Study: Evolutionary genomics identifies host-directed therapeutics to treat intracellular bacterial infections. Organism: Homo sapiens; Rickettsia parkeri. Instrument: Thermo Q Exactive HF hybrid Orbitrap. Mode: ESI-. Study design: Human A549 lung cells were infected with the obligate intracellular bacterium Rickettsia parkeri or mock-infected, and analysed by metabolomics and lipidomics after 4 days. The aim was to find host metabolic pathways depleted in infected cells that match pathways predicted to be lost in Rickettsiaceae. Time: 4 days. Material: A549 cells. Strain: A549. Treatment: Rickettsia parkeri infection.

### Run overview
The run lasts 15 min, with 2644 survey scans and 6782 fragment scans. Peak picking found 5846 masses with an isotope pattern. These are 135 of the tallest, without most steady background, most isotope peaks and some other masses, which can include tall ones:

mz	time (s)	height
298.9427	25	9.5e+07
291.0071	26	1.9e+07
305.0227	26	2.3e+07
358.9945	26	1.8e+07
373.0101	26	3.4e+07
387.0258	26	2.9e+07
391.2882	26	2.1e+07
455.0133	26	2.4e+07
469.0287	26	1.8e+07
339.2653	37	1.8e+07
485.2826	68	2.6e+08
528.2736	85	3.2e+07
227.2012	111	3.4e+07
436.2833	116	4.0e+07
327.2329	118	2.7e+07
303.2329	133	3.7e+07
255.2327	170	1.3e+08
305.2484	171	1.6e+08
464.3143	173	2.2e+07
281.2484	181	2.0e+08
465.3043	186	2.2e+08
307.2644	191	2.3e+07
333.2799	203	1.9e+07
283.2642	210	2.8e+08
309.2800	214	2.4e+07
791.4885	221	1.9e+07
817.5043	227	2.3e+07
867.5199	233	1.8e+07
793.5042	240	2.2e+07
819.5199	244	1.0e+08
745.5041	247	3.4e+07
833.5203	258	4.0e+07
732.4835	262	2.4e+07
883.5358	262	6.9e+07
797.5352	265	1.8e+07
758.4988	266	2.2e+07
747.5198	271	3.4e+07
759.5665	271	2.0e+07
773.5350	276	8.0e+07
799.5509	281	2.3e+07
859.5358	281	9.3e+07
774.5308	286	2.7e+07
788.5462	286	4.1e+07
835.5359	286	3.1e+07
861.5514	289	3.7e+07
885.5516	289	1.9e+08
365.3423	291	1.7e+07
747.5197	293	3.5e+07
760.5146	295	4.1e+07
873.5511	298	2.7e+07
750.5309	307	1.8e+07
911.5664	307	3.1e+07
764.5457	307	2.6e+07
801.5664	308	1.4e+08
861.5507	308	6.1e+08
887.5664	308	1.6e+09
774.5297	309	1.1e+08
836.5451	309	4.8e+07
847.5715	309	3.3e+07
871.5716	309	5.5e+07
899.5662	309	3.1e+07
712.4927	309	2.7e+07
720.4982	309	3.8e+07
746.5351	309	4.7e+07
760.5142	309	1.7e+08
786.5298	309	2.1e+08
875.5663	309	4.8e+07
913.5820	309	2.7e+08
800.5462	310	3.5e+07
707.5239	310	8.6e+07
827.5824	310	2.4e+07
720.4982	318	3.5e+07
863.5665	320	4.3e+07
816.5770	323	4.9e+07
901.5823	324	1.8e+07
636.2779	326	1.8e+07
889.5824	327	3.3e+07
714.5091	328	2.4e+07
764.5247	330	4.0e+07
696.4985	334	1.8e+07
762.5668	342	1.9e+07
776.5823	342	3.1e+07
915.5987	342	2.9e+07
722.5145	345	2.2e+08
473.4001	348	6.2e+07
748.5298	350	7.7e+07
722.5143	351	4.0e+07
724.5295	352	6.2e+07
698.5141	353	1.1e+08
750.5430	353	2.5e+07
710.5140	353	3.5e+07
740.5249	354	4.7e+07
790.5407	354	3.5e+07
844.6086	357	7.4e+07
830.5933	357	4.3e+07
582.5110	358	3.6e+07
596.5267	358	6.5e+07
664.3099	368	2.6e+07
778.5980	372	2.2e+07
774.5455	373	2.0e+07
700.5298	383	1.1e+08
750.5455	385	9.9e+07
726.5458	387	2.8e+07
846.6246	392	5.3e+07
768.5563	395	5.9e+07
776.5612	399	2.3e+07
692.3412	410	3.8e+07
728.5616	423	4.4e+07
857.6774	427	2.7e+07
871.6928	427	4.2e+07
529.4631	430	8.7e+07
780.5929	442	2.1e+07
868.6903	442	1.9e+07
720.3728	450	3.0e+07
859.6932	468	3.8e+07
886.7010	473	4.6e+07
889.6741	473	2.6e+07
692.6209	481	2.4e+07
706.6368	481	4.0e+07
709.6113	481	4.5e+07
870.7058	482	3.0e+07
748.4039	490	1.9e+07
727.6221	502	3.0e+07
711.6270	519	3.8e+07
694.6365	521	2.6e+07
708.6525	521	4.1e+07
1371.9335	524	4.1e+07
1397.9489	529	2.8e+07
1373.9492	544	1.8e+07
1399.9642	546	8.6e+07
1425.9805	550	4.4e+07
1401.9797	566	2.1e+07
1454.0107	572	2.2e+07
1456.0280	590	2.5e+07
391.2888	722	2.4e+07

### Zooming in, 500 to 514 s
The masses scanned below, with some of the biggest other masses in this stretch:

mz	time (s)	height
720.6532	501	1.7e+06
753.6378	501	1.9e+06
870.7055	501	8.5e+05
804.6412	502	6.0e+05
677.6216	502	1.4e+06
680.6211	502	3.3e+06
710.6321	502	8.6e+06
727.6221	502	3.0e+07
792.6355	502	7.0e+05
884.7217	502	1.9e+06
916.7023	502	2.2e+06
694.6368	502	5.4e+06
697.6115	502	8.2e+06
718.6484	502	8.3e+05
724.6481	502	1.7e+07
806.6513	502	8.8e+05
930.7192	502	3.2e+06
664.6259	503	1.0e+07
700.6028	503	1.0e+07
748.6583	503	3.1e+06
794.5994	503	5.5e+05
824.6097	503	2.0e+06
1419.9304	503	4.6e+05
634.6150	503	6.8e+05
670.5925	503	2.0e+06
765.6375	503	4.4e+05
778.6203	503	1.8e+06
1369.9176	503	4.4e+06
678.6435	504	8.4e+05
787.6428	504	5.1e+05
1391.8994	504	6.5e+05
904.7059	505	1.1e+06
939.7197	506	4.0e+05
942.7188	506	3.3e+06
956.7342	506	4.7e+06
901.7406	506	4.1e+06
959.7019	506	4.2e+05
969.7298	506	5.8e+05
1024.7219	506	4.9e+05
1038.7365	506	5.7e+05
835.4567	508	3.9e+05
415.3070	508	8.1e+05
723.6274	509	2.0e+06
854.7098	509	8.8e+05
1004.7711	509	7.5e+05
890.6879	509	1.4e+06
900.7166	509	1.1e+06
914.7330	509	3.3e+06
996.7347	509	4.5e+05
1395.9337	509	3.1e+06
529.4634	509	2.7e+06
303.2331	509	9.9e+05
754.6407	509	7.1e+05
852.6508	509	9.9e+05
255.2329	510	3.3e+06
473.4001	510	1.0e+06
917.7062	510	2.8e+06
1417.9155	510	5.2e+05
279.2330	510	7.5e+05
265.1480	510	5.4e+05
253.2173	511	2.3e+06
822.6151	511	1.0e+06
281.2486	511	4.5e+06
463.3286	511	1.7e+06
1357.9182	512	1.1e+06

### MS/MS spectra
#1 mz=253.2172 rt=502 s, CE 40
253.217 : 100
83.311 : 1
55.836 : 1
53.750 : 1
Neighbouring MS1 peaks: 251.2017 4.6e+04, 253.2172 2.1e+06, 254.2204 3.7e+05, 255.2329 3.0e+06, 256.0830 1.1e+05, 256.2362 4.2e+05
Tentative composition C16H29O2-. This scan alone may not settle the call.

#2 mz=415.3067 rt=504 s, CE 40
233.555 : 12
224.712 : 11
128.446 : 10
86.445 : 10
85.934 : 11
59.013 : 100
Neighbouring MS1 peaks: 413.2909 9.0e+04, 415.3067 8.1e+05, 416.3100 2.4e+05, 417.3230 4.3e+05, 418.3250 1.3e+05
Tentative composition C23H43O6-. This scan alone may not settle the call.

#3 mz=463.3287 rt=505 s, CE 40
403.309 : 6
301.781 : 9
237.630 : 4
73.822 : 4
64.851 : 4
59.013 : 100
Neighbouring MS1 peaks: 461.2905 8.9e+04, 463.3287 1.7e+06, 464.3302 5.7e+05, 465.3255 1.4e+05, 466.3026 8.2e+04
Tentative composition C24H47O8-. This scan alone may not settle the call.

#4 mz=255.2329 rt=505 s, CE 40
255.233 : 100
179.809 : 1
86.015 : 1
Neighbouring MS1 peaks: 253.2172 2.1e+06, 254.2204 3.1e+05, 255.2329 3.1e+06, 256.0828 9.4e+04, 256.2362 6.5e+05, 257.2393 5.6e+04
Tentative composition C16H31O2-. This scan alone may not settle the call.

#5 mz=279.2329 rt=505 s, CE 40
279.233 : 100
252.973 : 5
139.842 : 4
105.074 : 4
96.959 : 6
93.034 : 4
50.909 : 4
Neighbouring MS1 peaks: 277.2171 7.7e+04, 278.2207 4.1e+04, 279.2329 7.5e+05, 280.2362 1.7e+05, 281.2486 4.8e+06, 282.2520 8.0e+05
Tentative composition C18H31O2-. This scan alone may not settle the call.

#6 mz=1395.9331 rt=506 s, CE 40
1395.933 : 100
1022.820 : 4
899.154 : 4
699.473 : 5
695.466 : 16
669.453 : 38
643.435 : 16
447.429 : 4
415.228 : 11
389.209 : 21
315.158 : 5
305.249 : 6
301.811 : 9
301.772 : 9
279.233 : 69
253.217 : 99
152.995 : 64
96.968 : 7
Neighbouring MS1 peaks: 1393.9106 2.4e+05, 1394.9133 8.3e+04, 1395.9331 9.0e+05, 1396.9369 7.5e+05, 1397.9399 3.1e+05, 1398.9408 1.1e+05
Tentative composition C77H137O17P2-.

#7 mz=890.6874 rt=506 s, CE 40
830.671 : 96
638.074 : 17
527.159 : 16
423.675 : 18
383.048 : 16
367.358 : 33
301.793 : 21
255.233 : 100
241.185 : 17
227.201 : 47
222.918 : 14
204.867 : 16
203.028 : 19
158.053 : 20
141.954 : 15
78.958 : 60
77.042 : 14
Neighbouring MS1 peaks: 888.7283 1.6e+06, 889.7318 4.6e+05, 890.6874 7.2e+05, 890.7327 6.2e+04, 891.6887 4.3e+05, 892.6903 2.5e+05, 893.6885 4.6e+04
Tentatively the lipid PE 42:0 (C47H94NO8P, [M+CH3COO]-).

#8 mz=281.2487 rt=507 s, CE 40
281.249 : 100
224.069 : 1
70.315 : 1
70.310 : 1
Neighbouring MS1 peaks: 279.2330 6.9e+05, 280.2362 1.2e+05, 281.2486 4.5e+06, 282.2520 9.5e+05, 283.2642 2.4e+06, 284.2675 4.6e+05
Tentative composition C18H33O2-. May be an in-source fragment.

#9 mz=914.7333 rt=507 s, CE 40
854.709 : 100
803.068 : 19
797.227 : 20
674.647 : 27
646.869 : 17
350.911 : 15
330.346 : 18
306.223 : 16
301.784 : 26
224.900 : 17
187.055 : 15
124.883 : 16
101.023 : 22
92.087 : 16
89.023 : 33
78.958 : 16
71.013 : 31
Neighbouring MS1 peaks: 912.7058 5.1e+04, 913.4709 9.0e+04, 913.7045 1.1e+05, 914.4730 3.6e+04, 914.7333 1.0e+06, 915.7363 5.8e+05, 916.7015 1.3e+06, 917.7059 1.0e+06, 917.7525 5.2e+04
Precursor loses C2H4O2 to 854.709. Composition C52H100NO11-; not identified further. This scan alone may not settle the call.

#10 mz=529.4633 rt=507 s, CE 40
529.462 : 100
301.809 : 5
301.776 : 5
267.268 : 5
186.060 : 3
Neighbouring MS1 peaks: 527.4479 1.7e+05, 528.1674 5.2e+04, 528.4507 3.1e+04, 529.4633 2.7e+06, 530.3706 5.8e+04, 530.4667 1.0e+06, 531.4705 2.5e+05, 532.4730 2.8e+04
Tentative composition C35H61O3-.

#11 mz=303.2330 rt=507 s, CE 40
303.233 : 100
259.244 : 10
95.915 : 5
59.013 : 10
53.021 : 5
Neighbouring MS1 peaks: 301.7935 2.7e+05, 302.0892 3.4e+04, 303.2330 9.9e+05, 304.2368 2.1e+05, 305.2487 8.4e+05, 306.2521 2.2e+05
Ion C20H31O2-, likely [M-H]- of C20H32O2; structure open.

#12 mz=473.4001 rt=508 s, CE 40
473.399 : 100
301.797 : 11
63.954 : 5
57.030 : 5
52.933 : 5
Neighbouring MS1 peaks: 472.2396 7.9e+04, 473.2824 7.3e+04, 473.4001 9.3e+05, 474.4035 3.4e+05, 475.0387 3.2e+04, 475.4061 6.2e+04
Tentative composition C31H53O3-. This scan alone may not settle the call.

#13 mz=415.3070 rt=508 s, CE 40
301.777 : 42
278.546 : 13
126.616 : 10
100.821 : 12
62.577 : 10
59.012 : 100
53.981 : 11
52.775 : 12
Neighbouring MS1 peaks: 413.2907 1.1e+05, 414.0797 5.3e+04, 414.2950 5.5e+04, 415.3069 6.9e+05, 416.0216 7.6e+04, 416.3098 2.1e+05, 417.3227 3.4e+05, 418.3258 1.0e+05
Tentative composition C23H43O6-. Some main peaks are unassigned, so the spectrum may be mixed.

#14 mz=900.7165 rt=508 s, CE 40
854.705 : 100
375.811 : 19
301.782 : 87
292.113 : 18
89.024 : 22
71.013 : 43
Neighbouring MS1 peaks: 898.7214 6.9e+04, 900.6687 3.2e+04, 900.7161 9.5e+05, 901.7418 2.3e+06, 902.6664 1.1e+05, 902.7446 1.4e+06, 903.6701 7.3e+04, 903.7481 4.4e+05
Elutes with scan 9, and the two masses fit one molecule, C50H97NO9, as [M+CH3COO]- there and [M+HCOO]- here. That would make the ion C51H98NO11-.

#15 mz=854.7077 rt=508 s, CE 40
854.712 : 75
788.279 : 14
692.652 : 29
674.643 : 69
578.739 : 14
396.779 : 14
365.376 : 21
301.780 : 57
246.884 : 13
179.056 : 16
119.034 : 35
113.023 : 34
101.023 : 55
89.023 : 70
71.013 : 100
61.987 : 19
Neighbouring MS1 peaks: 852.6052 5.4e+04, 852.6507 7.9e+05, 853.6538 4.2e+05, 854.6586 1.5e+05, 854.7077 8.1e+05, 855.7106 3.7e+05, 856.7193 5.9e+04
Comes out with scan 9, and together they fit one molecule, C50H97NO9, as [M+CH3COO]- there and [M-H]- here. So this ion is probably C50H96NO9-.

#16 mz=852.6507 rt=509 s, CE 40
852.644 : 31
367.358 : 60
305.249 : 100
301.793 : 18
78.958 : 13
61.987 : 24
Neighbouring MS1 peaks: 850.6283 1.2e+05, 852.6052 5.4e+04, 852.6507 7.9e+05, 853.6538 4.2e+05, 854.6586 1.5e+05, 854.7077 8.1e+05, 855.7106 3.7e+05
Appears at about the same time as scan 7, and together they fit one molecule, C47H94NO8P, as [M+CH3COO]- there and [M+Na-2H]- here. Going by this scan only: Composition C49H91NO8P-; not identified further. Class: Glycerophospholipids.

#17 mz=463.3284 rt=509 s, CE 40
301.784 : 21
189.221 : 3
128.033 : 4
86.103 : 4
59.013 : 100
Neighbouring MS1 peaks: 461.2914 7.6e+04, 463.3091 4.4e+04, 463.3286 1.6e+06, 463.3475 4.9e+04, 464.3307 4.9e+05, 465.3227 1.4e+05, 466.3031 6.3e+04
Tentative composition C24H47O8-.

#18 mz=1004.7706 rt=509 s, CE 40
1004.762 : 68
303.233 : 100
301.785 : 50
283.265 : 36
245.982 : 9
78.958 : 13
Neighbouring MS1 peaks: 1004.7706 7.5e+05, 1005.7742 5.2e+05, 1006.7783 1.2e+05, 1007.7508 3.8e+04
Peaks explained: 303.233 C20H31O2-, 283.265 C18H35O2-, 78.958 O3P-. Ion C59H107NO9P-, likely [M-H]- of C59H108NO9P; structure open.
Possible structures for C59H108NO9P [M-H]- (probability): CCC=CCC=CCC=CCC=CCCCCCCC(=O)OC(COC(=O)CCCCCCCCCCCCCCCCC)COP(=O)(O)OCCNC(=O)CCCCCCCCCCCCCCC, p=14%; CCCCCC=CCC=CCC=CCC=CCCCC(=O)OC(COC(=O)CCCCCCCCCCCCCCCCC)COP(=O)(O)OCCNC(=O)CCCCCCCCCCCCCCC, p=8%; CCC=CCC=CCC=CCC=CCCCCCCC(=O)OCC(COP(=O)(O)OCCNC(=O)CCCCCCC)OC(=O)CCCCCCCCCCCCCCCCCCCCCCCCC, p=6%; CCC=CCC=CCC=CCC=CCCCCCCC(=O)OCC(COP(=O)(O)OCCNC(=O)CCCCCCCCC)OC(=O)CCCCCCCCCCCCCCCCCCCCCCC, p=5%; CCC=CCC=CCC=CCC=CCCCCCCC(=O)OCC(COP(=O)(O)OCCNC(=O)CCCCC)OC(=O)CCCCCCCCCCCCCCCCCCCCCCCCCCC, p=5%; something else, p=62%

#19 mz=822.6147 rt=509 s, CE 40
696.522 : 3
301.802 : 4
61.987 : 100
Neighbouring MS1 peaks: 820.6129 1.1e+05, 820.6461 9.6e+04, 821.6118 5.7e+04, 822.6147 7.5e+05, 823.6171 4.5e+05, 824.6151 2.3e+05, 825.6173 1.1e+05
Tentative composition C45H90ClNO7P-. This ion alone may not settle the call.

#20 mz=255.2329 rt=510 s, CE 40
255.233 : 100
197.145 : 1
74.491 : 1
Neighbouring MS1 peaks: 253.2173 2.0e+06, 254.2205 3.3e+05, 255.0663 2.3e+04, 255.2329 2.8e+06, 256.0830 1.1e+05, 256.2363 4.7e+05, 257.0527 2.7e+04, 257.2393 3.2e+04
Tentative composition C16H31O2-. This scan alone may not settle the call.

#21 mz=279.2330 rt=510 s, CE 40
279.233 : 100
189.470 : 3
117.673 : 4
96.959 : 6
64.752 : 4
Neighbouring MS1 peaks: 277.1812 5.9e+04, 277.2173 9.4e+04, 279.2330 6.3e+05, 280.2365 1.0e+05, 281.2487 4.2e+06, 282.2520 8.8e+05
Tentative composition C18H31O2-. This scan alone may not settle the call.

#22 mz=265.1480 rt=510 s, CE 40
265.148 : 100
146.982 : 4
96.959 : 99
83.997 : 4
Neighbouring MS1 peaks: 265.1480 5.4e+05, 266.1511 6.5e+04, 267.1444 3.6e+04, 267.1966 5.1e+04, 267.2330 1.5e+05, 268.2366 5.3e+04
Tentative composition C12H25O4S-. This scan alone may not settle the call.

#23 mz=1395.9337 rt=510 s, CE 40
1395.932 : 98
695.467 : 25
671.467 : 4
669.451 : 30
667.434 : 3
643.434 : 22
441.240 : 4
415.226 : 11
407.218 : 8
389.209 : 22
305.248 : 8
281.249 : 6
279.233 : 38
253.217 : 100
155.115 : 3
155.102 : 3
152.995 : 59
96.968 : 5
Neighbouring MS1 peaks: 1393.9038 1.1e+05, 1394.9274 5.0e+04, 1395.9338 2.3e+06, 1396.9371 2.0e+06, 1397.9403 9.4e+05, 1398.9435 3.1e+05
Assigned ions: 389.209 C19H34O6P-, 305.248 C20H33O2-, 281.249 C18H33O2-, 279.233 C18H31O2-, 253.217 C16H29O2-, 152.995 C3H6O5P-. Tentative composition C77H137O17P2-.

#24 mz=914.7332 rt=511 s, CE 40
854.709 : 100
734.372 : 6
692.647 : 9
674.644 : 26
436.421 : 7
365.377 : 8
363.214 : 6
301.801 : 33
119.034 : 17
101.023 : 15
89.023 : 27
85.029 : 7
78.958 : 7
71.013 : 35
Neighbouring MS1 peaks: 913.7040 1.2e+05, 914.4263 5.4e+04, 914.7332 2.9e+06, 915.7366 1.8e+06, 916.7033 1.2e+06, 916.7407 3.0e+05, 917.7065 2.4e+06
Precursor loses C2H4O2 to 854.709. Tentatively the lipid HexCer 44:1;O3 (C50H97NO9, [M+CH3COO]-). This scan alone may not settle the call.

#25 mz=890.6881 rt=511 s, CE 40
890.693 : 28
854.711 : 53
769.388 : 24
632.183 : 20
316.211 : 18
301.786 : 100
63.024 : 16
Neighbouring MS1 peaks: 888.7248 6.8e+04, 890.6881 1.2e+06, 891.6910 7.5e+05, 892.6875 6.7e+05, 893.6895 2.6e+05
Appears at about the same time as scan 24, and the two masses fit one molecule, C50H97NO9, as [M+CH3COO]- there and [M+Cl]- here. Going by this scan only: Tentative composition C49H97NO10P-. This scan alone may not settle the call. Some main peaks are unassigned, so the spectrum may be mixed.

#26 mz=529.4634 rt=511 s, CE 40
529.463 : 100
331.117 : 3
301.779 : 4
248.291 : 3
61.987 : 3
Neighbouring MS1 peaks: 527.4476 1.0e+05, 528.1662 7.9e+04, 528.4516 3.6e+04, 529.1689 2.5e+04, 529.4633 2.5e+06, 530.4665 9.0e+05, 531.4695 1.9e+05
Tentative composition C35H61O3-. This scan alone may not settle the call.

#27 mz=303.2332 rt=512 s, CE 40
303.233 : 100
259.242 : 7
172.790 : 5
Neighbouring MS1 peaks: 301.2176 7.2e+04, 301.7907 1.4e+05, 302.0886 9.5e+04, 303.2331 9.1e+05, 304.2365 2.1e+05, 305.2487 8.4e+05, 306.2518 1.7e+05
Precursor loses CO2 to 259.242. Composition C20H31O2-; not identified further. This scan alone may not settle the call.

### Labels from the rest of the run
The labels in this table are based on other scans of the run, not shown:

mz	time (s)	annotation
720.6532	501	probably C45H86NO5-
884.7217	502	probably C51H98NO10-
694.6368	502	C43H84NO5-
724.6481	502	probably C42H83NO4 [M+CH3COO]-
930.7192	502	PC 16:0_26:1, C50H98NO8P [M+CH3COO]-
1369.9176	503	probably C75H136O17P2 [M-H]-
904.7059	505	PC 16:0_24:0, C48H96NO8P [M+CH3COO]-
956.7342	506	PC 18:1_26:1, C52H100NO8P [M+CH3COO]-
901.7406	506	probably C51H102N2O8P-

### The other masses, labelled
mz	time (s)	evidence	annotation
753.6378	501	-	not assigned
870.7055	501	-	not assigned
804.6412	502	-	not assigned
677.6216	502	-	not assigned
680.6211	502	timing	probably [M+HCOO]- of the molecule that gives 694.6368 (C41H81NO3)
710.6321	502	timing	probably [M+HCOO]- of the molecule that gives 724.6481 (C42H83NO4)
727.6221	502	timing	probably [M+NO3]- of the molecule that gives 724.6481 (C42H83NO4)
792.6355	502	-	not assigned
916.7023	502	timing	probably [M+HCOO]- of the molecule that gives 930.7192 (PC 16:0_26:1)
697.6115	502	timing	probably [M+NO3]- of the molecule that gives 694.6368 (C41H81NO3)
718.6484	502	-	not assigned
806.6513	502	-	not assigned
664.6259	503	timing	probably [M-H]- of the molecule that gives 724.6481 (C42H83NO4)
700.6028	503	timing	probably [M+Cl]- of the molecule that gives 724.6481 (C42H83NO4)
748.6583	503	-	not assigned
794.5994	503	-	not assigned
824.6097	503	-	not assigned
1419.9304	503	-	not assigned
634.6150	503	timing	probably [M-H]- of the molecule that gives 694.6368 (C41H81NO3)
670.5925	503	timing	probably [M+Cl]- of the molecule that gives 694.6368 (C41H81NO3)
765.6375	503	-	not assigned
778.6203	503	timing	probably [M+CF3COO]- of the molecule that gives 724.6481 (C42H83NO4)
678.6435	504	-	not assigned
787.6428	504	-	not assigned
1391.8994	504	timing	probably [M+Na-2H]- of the molecule that gives 1369.9176 (C75H136O17P2)
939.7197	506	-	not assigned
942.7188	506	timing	probably [M+HCOO]- of the molecule that gives 956.7342 (PC 18:1_26:1)
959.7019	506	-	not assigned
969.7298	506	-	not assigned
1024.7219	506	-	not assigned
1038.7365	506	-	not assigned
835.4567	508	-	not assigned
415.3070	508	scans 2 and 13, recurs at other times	tentatively C23H43O6- (perhaps background, or a peak's tail)
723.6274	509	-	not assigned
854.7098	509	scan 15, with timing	probably [M-H]- of the molecule that gives 914.7330 (tentatively HexCer 44:1;O3)
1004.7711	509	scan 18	probably C59H108NO9P [M-H]-
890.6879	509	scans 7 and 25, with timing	tentatively PE 42:0, C47H94NO8P [M+CH3COO]-, though it may just be [M+Cl]- of the molecule that gives 914.7330 (tentatively HexCer 44:1;O3)
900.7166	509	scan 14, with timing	probably [M+HCOO]- of the molecule that gives 914.7330 (tentatively HexCer 44:1;O3)
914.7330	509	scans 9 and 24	tentatively HexCer 44:1;O3, C50H97NO9 [M+CH3COO]-
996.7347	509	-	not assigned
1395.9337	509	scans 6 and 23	tentatively C77H137O17P2-
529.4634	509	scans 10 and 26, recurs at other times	tentatively C35H61O3- (perhaps background, or a peak's tail)
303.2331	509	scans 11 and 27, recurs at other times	probably C20H32O2 [M-H]- (perhaps background, or a peak's tail)
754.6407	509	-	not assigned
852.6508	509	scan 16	C49H91NO8P-
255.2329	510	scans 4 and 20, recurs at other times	tentatively C16H31O2- (perhaps background, or a peak's tail)
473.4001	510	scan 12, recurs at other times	tentatively C31H53O3- (perhaps background, or a peak's tail)
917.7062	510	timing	probably [M+NO3]- of the molecule that gives 914.7330 (tentatively HexCer 44:1;O3)
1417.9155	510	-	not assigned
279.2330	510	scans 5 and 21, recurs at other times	tentatively C18H31O2- (perhaps background, or a peak's tail)
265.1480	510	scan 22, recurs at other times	tentatively C12H25O4S- (perhaps background, or a peak's tail)
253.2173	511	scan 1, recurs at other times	tentatively C16H29O2- (perhaps background, or a peak's tail)
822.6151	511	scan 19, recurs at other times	tentatively C45H90ClNO7P- (perhaps background, or a peak's tail)
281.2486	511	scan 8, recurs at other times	tentatively C18H33O2- (perhaps background, or a peak's tail)
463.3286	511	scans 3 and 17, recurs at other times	tentatively C24H47O8- (perhaps background, or a peak's tail)
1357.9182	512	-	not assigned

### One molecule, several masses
- At 502 s, 2 masses probably come from one molecule, PC 16:0_26:1 (C50H98NO8P): 930.7192 [M+CH3COO]- and 916.7023 [M+HCOO]-.
- At 502 s, 6 masses probably come from one molecule, C42H83NO4: 724.6481 [M+CH3COO]-, 664.6259 [M-H]-, 710.6321 [M+HCOO]-, 700.6028 [M+Cl]-, 727.6221 [M+NO3]- and 778.6203 [M+CF3COO]-.
- At 502 s, 5 masses probably come from one molecule, C41H81NO3: 694.6368 [M+CH3COO]-, 634.6150 [M-H]-, 680.6211 [M+HCOO]-, 670.5925 [M+Cl]- and 697.6115 [M+NO3]-.
- At 503 s, 2 masses probably come from one molecule, C75H136O17P2: 1369.9176 [M-H]- and 1391.8994 [M+Na-2H]-.
- At 506 s, 2 masses probably come from one molecule, PC 18:1_26:1 (C52H100NO8P): 956.7342 [M+CH3COO]- and 942.7188 [M+HCOO]-.
- At 509 s, 4 masses probably come from one molecule, tentatively HexCer 44:1;O3 (C50H97NO9): 914.7330 [M+CH3COO]-, 854.7098 [M-H]-, 900.7166 [M+HCOO]- and 917.7062 [M+NO3]-.